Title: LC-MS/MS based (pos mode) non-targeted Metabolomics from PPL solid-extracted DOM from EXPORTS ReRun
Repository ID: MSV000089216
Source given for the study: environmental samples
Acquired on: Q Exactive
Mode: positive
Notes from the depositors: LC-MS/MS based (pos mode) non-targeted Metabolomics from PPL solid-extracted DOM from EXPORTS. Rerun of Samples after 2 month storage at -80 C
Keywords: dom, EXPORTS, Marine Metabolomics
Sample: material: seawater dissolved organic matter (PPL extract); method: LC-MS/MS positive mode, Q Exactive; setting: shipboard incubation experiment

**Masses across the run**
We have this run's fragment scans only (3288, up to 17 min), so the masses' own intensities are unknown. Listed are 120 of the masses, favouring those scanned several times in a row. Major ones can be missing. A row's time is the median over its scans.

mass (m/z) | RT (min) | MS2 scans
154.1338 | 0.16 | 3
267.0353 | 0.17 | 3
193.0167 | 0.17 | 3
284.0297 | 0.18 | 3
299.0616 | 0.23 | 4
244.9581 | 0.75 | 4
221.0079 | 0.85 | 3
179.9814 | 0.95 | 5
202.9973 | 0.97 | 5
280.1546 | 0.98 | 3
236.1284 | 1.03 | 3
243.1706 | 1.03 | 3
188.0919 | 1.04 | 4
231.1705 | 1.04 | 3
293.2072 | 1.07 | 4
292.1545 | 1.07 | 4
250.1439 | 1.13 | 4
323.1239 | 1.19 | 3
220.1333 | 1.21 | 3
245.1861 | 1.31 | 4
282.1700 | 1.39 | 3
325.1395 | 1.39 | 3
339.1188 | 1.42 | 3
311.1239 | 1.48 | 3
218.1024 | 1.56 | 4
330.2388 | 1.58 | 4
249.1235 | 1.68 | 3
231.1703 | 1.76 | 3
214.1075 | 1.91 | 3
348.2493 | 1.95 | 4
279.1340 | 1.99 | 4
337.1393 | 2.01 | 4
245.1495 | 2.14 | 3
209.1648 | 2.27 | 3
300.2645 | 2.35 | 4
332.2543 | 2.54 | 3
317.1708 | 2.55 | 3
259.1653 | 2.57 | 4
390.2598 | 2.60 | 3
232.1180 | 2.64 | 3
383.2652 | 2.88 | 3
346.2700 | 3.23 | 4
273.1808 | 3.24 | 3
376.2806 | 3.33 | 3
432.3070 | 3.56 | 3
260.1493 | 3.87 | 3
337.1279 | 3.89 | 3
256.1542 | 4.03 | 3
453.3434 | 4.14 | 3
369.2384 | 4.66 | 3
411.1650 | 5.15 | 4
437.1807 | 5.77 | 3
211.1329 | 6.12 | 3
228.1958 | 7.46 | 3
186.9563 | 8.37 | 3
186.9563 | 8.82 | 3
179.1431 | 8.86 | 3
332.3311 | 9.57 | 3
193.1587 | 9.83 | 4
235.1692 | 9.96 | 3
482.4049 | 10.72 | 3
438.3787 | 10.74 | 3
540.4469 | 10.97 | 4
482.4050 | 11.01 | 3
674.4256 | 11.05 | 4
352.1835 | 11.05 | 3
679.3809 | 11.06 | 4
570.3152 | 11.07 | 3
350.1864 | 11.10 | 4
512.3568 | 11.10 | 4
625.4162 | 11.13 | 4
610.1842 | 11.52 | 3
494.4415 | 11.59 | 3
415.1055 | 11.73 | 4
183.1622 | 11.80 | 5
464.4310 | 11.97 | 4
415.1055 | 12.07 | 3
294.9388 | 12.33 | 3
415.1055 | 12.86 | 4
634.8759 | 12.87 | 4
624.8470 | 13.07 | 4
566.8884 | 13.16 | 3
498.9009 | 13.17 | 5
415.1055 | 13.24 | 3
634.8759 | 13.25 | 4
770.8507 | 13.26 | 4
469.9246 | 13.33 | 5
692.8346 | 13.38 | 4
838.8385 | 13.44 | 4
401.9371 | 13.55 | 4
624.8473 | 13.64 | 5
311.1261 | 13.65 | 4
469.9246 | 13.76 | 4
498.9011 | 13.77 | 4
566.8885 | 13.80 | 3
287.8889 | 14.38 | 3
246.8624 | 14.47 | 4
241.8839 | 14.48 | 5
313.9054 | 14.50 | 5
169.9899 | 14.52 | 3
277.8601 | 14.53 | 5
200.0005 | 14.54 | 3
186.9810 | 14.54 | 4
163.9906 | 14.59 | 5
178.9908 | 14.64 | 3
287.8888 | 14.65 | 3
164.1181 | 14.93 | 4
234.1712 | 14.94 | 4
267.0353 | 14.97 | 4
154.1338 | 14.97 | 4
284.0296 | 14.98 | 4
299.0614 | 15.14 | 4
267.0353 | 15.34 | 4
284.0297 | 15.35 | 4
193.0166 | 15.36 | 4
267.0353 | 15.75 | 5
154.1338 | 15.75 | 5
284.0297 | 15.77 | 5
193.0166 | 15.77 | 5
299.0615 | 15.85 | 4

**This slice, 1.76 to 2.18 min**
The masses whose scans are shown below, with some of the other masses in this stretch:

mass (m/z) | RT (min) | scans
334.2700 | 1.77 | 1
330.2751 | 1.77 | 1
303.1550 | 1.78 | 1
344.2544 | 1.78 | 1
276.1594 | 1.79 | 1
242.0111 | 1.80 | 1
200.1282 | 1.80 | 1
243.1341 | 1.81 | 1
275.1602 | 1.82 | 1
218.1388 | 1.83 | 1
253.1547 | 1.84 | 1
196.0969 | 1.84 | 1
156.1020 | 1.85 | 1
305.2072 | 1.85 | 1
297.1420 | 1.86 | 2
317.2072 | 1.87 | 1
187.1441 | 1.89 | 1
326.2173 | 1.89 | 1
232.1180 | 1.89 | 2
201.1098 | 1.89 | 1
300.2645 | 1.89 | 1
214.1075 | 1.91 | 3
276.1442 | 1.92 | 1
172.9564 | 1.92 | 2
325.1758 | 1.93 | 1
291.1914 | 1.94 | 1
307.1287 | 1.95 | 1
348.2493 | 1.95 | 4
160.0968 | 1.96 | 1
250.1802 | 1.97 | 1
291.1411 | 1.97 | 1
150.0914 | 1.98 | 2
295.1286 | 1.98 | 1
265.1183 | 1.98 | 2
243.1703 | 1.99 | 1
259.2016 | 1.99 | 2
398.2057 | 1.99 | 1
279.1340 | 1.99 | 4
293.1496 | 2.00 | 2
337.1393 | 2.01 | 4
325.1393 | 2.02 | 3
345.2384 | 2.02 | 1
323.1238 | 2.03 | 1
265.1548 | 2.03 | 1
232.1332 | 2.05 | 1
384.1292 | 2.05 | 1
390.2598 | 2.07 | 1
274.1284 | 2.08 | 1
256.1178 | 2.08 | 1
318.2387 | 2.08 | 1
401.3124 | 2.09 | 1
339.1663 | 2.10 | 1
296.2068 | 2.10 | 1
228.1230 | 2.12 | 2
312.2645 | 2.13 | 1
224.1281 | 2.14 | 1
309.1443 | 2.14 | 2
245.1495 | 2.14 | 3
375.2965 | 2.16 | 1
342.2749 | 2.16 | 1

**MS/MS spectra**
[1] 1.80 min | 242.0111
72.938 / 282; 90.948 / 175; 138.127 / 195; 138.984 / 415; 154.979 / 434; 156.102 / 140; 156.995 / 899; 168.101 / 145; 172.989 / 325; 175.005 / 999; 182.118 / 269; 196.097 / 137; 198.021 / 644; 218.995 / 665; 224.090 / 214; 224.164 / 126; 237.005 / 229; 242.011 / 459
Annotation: Probably not a sample metabolite as such: iron adduct ion, FeC8H12NO4+.

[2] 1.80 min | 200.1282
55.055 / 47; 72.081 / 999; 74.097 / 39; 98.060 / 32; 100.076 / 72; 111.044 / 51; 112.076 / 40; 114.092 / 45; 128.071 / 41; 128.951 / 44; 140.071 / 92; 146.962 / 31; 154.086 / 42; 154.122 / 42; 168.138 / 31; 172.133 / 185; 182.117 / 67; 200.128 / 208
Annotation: The ion is C10H18NO3+. May be an in-source fragment.
Annotated peaks:
- 55.055: C4H7+
- 72.081: C4H10N+
- 100.076: C5H10NO+
- 111.044: C6H7O2+ loss of C4H11NO
- 114.092: C6H12NO+ loss of C4H6O2
- 128.071: C6H10NO2+ loss of C4H8O
- 140.071: C7H10NO2+ loss of C3H8O
- 154.086: C8H12NO2+ loss of C2H6O
- 154.122: C9H16NO+ loss of CH2O2
- 172.133: C9H18NO2+ loss of CO
- 182.117: C10H16NO2+ loss of H2O
- 200.128: C10H18NO3+ (precursor)

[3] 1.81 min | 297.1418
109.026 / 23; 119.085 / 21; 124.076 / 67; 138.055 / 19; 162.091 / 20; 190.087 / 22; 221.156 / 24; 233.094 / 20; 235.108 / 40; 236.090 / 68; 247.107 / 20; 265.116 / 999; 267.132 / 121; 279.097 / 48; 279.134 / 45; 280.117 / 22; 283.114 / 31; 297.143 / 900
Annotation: The ion is C12H22N2NaO5+. Likely class: Carboxylic acids and derivatives. This ion alone may not settle the call.
Annotated peaks:
- 124.076: C7H10NO+
- 236.090: C10H15NNaO4+ loss of C2H7NO
- 265.116: C11H18N2NaO4+ loss of CH4O
- 267.132: C11H20N2NaO4+ loss of CH2O
- 297.143: C12H22N2NaO5+ (precursor)

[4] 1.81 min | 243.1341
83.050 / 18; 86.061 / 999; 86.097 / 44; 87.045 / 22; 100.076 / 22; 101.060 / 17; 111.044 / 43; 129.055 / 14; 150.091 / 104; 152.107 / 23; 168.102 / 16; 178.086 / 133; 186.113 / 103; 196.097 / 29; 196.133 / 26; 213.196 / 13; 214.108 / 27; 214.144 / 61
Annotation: The ion is C11H19N2O4+. Likely class: Carboxylic acids and derivatives.
Annotated peaks:
- 86.061: C4H8NO+
- 86.097: C5H12N+
- 111.044: C6H7O2+
- 150.091: C9H12NO+ loss of C2H7NO3
- 178.086: C10H12NO2+
- 186.113: C9H16NO3+ loss of C2H3NO

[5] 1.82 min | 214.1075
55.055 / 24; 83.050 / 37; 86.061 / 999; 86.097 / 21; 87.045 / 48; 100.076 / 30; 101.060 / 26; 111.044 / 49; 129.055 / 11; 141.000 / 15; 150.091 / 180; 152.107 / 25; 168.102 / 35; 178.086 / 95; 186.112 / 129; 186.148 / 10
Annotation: The ion is C10H16NO4+. Likely class: Carboxylic acids and derivatives.
Annotated peaks:
- 86.061: C4H8NO+
- 87.045: C4H7O2+
- 111.044: C6H7O2+
- 150.091: C9H12NO+ loss of CH2O2 + H2O
- 178.086: C10H12NO2+ loss of 2 H2O
- 186.112: C9H16NO3+ loss of CO

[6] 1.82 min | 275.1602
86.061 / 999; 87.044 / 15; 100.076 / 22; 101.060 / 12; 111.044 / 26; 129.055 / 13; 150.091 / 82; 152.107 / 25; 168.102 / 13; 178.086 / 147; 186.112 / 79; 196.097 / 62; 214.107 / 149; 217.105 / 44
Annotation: The ion is C12H23N2O5+. Likely class: Carboxylic acids and derivatives.
Annotated peaks:
- 86.061: C4H8NO+
- 150.091: C9H12NO+
- 178.086: C10H12NO2+
- 186.112: C9H16NO3+ loss of C3H7NO2
- 196.097: C10H14NO3+
- 214.107: C10H16NO4+ loss of C2H7NO

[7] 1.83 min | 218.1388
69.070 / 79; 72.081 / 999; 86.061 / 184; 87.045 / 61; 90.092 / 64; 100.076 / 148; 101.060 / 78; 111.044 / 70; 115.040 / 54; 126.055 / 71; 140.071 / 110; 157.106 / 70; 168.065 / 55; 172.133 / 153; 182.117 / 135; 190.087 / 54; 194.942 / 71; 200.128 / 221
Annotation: The ion is C10H20NO4+.
Annotated peaks:
- 69.070: C5H9+
- 72.081: C4H10N+
- 86.061: C4H8NO+
- 87.045: C4H7O2+
- 90.092: C4H12NO+
- 100.076: C5H10NO+
- 101.060: C5H9O2+
- 111.044: C6H7O2+
- 115.040: C5H7O3+
- 140.071: C7H10NO2+
- 172.133: C9H18NO2+ loss of CH2O2
- 182.117: C10H16NO2+ loss of 2 H2O

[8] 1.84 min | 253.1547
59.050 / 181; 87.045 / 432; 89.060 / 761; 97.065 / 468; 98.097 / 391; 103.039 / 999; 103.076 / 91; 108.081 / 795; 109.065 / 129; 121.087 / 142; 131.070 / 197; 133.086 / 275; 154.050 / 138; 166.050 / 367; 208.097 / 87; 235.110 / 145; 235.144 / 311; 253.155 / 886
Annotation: Tentative composition C13H21N2O3+.
Annotated peaks:
- 59.050: C3H7O+
- 87.045: C4H7O2+
- 97.065: C6H9O+
- 98.097: C6H12N+
- 103.039: C4H7O3+
- 103.076: C5H11O2+
- 108.081: C7H10N+
- 109.065: C7H9O+
- 121.087: C5H13O3+
- 131.070: C6H11O3+
- 154.050: C7H8NO3+ loss of C6H13N
- 166.050: C8H8NO3+ loss of C5H13N
- 208.097: C11H14NO3+ loss of C2H7N
- 235.144: C13H19N2O2+ loss of H2O
- 253.155: C13H21N2O3+ (precursor)

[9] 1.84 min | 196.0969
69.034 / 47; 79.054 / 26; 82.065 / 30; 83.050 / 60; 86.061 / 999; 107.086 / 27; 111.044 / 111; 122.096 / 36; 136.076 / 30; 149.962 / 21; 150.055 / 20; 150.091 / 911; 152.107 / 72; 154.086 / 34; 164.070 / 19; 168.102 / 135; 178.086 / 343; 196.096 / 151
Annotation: The ion is C10H14NO3+.
Annotated peaks:
- 69.034: C4H5O+
- 83.050: C5H7O+
- 86.061: C4H8NO+
- 111.044: C6H7O2+ loss of C4H7NO
- 150.091: C9H12NO+ loss of CH2O2
- 152.107: C9H14NO+ loss of CO2
- 168.102: C9H14NO2+ loss of CO
- 178.086: C10H12NO2+ loss of H2O
- 196.096: C10H14NO3+ (precursor)

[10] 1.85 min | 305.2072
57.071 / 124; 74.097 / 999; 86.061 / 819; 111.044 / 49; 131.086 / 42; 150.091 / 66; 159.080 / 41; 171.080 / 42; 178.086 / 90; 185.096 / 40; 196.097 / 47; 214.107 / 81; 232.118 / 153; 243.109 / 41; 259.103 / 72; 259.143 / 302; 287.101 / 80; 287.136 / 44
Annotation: By mass alone: 86.061 C4H8NO+, 74.097 C4H12N+. No formula scored well. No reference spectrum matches.

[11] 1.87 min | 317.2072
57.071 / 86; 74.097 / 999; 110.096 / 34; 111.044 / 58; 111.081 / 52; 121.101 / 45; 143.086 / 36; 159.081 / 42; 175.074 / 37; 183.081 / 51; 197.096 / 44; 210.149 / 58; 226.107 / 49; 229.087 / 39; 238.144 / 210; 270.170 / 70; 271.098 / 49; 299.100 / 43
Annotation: Tentative composition C15H29N2O5+. This scan alone may not settle the call.
Annotated peaks:
- 57.071: C4H9+
- 74.097: C4H12N+
- 111.044: C6H7O2+
- 111.081: C7H11O+
- 121.101: C9H13+
- 159.081: C11H11O+
- 210.149: C12H20NO2+
- 238.144: C13H20NO3+
- 270.170: C14H24NO4+ loss of CH5NO

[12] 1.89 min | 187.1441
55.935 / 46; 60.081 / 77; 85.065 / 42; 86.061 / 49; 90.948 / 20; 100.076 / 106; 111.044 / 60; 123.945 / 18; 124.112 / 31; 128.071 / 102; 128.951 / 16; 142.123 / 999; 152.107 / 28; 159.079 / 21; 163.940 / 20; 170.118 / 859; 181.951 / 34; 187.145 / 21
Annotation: [M+H]+ of C9H18N2O2; best candidate, uncertain: N'-propylhexanediamide, CCCNC(=O)CCCCC(N)=O. Likely class: Fatty Acyls.
Ranked candidates for C9H18N2O2 [M+H]+:
- N'-propylhexanediamide, CCCNC(=O)CCCCC(N)=O: 57%
- other: 43%
Annotated peaks:
- 60.081: C3H10N+
- 85.065: C5H9O+
- 86.061: C4H8NO+
- 100.076: C5H10NO+ loss of C4H9NO
- 128.071: C6H10NO2+ loss of C3H9N
- 142.123: C8H16NO+ loss of CH3NO
- 170.118: C9H16NO2+ loss of NH3
- 187.145: C9H19N2O2+ (precursor)

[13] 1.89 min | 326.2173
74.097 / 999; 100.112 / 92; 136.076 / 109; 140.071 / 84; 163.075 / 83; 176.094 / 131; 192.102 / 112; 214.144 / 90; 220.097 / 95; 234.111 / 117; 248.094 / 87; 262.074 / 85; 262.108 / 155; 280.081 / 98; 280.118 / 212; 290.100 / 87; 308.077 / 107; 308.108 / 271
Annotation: By mass alone: 100.112 C6H14N+, 74.097 C4H12N+. Candidate ion formulas, none certain: C14H32NO7+, score 0.17. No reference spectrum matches.

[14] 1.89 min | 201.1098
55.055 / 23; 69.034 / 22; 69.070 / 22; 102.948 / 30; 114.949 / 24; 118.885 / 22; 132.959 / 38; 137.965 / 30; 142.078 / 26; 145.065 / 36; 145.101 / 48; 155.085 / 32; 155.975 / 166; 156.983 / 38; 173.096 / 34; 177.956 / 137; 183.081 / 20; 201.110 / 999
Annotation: No formula scored well. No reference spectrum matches.

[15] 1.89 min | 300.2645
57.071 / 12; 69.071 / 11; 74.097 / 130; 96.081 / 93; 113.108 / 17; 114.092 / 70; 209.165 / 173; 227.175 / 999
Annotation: Tentative composition C16H34N3O2+.
Annotated peaks:
- 74.097: C4H12N+
- 96.081: C6H10N+
- 114.092: C6H12NO+
- 227.175: C12H23N2O2+ loss of C4H11N

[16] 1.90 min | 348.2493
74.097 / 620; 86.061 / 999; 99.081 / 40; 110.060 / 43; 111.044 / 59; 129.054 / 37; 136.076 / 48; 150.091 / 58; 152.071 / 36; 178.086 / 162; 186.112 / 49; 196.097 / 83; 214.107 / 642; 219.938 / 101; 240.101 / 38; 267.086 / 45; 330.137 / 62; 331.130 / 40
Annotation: Tentative composition C16H34N3O5+. This ion alone may not settle the call.
Annotated peaks:
- 74.097: C4H12N+
- 86.061: C4H8NO+
- 99.081: C6H11O+
- 110.060: C6H8NO+
- 111.044: C6H7O2+
- 136.076: C8H10NO+
- 150.091: C9H12NO+
- 178.086: C10H12NO2+
- 186.112: C9H16NO3+

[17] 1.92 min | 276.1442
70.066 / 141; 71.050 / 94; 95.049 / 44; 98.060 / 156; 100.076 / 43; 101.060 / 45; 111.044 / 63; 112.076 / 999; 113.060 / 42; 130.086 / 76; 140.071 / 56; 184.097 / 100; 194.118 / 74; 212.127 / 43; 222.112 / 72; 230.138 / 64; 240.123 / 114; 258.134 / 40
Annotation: Ion C12H22NO6+, likely [M+H]+ of C12H21NO6; structure open.
Annotated peaks:
- 70.066: C4H8N+
- 71.050: C4H7O+
- 95.049: C6H7O+
- 98.060: C5H8NO+
- 100.076: C5H10NO+
- 101.060: C5H9O2+
- 111.044: C6H7O2+
- 112.076: C6H10NO+
- 113.060: C6H9O2+
- 130.086: C6H12NO2+
- 140.071: C7H10NO2+
- 184.097: C9H14NO3+ loss of C3H8O3
- 194.118: C11H16NO2+
- 222.112: C12H16NO3+ loss of 3 H2O
- 240.123: C12H18NO4+ loss of 2 H2O

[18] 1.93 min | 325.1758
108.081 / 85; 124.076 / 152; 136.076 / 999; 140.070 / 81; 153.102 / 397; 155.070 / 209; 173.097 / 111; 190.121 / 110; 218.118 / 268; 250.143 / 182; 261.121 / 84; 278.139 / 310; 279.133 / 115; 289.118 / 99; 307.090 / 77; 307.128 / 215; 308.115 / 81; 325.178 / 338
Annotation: The ion is C16H25N2O5+.
Annotated peaks:
- 108.081: C7H10N+
- 124.076: C7H10NO+
- 136.076: C8H10NO+
- 140.070: C7H10NO2+
- 153.102: C8H13N2O+
- 155.070: C8H11O3+
- 173.097: C12H13O+
- 218.118: C13H16NO2+
- 278.139: C15H20NO4+ loss of CH5NO
- 325.178: C16H25N2O5+ (precursor)

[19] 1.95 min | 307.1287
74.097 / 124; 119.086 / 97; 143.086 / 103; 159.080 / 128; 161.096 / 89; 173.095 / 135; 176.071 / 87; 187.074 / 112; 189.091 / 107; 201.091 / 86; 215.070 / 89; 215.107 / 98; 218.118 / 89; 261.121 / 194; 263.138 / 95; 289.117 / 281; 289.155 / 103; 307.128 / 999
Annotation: Tentative composition C15H19N2O5+. This scan alone may not settle the call.
Annotated peaks:
- 74.097: C4H12N+
- 119.086: C9H11+
- 143.086: C11H11+
- 159.080: C11H11O+
- 161.096: C11H13O+
- 176.071: C10H10NO2+
- 189.091: C12H13O2+
- 201.091: C13H13O2+
- 215.107: C14H15O2+ loss of CH4N2O3
- 218.118: C13H16NO2+ loss of C2H3NO3
- 307.128: C15H19N2O5+ (precursor)

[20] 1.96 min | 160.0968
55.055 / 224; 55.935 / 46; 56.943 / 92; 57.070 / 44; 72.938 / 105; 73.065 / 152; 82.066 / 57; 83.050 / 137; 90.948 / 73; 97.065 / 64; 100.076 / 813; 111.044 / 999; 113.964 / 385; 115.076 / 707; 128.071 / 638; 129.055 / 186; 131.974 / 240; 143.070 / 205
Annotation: Ion C7H14NO3+, likely [M+H]+ of C7H13NO3; structure open. Likely class: Fatty Acyls.
Annotated peaks:
- 55.055: C4H7+
- 57.070: C4H9+
- 73.065: C4H9O+ loss of C3H5NO2
- 82.066: C5H8N+ loss of C2H6O3
- 83.050: C5H7O+ loss of C2H7NO2
- 97.065: C6H9O+ loss of CH5NO2
- 100.076: C5H10NO+ loss of C2H4O2
- 111.044: C6H7O2+
- 115.076: C6H11O2+ loss of CH3NO
- 128.071: C6H10NO2+ loss of CH4O
- 129.055: C6H9O3+ loss of CH5N
- 143.070: C7H11O3+ loss of NH3

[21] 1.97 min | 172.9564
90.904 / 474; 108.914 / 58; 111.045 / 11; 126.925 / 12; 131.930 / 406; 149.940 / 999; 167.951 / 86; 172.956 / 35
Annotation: Reads as inorganic or metal-containing ion.

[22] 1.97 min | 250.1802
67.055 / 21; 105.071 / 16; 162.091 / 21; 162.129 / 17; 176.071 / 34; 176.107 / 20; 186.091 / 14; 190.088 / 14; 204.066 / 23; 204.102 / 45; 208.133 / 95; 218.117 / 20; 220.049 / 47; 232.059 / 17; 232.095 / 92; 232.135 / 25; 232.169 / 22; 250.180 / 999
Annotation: Tentative composition C15H24NO2+.

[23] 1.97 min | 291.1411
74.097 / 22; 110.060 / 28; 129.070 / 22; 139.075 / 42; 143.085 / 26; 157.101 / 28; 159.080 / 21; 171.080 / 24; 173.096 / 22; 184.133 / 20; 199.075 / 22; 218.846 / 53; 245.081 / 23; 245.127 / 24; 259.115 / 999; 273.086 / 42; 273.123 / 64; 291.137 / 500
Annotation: Neutral losses: CH4O to 259.115. Candidate ion formulas, none certain: C17H23O2S+, score 0.13. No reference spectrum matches.

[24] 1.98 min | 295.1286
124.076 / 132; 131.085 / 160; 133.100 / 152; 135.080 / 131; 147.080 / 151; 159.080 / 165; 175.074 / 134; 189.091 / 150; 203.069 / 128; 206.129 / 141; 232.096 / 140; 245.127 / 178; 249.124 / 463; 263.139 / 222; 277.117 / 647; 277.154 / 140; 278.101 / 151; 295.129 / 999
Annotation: The ion is C14H19N2O5+. This scan alone may not settle the call.
Ranked candidates for C14H18N2O5 [M+H]+:
- NC(=O)CCC(NC(Cc1ccccc1)C(=O)O)C(=O)O: 23%
- Aspartame, COC(=O)C(Cc1ccccc1)NC(=O)C(N)CC(=O)O: 3%
- other: 74%
Annotated peaks:
- 124.076: C7H10NO+
- 131.085: C10H11+
- 135.080: C9H11O+
- 147.080: C10H11O+
- 159.080: C11H11O+
- 189.091: C12H13O2+
- 249.124: C13H17N2O3+ loss of CH2O2
- 295.129: C14H19N2O5+ (precursor)

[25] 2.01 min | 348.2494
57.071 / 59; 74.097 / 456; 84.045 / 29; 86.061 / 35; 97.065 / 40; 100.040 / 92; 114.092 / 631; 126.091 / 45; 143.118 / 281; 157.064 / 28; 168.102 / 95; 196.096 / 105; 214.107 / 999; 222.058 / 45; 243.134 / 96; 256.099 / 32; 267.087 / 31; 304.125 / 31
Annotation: Tentative composition C16H34N3O5+. This ion alone may not settle the call.
Annotated peaks:
- 57.071: C4H9+
- 74.097: C4H12N+
- 100.040: C4H6NO2+
- 114.092: C6H12NO+
- 126.091: C7H12NO+
- 143.118: C7H15N2O+
- 168.102: C9H14NO2+

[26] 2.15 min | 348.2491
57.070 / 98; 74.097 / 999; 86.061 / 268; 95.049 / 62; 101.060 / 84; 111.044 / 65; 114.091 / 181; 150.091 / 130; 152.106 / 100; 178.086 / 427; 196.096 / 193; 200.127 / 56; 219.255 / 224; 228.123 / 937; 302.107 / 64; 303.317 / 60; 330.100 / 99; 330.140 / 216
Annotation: Tentative composition C16H34N3O5+. This ion alone may not settle the call.
Annotated peaks:
- 57.070: C4H9+
- 74.097: C4H12N+
- 86.061: C4H8NO+
- 95.049: C6H7O+
- 101.060: C5H9O2+
- 111.044: C6H7O2+
- 114.091: C6H12NO+
- 150.091: C9H12NO+
- 178.086: C10H12NO2+

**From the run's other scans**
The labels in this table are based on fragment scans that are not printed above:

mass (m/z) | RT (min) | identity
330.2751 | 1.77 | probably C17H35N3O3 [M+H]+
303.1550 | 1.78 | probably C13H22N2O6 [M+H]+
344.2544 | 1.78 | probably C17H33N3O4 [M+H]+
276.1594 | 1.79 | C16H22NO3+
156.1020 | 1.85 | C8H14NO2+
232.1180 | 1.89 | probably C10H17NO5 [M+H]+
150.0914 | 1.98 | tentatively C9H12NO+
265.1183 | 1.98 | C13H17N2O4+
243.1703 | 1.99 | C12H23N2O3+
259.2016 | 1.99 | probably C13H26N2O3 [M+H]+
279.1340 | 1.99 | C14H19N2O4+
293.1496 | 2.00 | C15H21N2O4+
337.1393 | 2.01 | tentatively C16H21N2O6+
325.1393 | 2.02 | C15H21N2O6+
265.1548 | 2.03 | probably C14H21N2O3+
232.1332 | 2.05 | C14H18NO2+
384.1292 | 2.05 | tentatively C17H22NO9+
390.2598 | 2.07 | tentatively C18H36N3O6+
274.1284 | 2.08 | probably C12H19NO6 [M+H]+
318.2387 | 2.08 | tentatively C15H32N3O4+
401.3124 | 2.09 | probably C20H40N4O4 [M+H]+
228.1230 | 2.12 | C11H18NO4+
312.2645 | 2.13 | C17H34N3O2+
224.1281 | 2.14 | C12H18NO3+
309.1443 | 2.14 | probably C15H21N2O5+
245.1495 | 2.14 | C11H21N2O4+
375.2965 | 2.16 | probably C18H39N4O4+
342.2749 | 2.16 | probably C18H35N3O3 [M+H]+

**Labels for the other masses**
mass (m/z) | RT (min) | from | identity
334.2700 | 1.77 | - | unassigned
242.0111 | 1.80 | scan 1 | probably an iron adduct ion
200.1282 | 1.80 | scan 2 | C10H18NO3+
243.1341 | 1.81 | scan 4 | C11H19N2O4+
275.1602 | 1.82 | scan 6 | C12H23N2O5+
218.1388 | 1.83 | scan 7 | C10H20NO4+
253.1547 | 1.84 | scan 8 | tentatively C13H21N2O3+
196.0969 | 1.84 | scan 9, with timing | probably [M+H-2H2O]+ of the molecule that gives 232.1180 (C10H17NO5)
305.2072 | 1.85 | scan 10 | unassigned
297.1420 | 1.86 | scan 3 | probably C12H22N2NaO5+
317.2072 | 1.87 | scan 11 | tentatively C15H29N2O5+
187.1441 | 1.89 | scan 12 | tentatively N'-propylhexanediamide, C9H18N2O2 [M+H]+, usually a lab contaminant
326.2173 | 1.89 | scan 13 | unassigned
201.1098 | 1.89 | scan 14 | unassigned
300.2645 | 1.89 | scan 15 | tentatively C16H34N3O2+
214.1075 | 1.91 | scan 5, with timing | probably [M+H-H2O]+ of the molecule that gives 232.1180 (C10H17NO5)
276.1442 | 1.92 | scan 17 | probably C12H21NO6 [M+H]+
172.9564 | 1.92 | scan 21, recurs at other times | probably an inorganic or metal-containing ion (perhaps background, or a peak's tail)
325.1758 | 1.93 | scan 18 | C16H25N2O5+
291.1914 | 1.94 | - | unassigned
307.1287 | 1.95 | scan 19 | tentatively C15H19N2O5+
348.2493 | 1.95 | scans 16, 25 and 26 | tentatively C16H34N3O5+
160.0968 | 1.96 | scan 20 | probably C7H13NO3 [M+H]+
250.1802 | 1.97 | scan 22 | tentatively C15H24NO2+
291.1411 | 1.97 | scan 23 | unassigned
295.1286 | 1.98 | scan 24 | probably C14H19N2O5+
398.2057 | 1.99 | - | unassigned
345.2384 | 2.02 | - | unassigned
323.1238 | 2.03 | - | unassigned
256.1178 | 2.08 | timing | probably [M+H-H2O]+ of the molecule that gives 274.1284 (C12H19NO6)
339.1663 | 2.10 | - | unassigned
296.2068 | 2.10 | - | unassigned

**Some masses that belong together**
- At 1.89 min, 3 masses probably come from one molecule, C10H17NO5: 232.1180 [M+H]+, 214.1075 [M+H-H2O]+ and 196.0969 [M+H-2H2O]+.
- At 2.08 min, 2 masses probably come from one molecule, C12H19NO6: 274.1284 [M+H]+ and 256.1178 [M+H-H2O]+.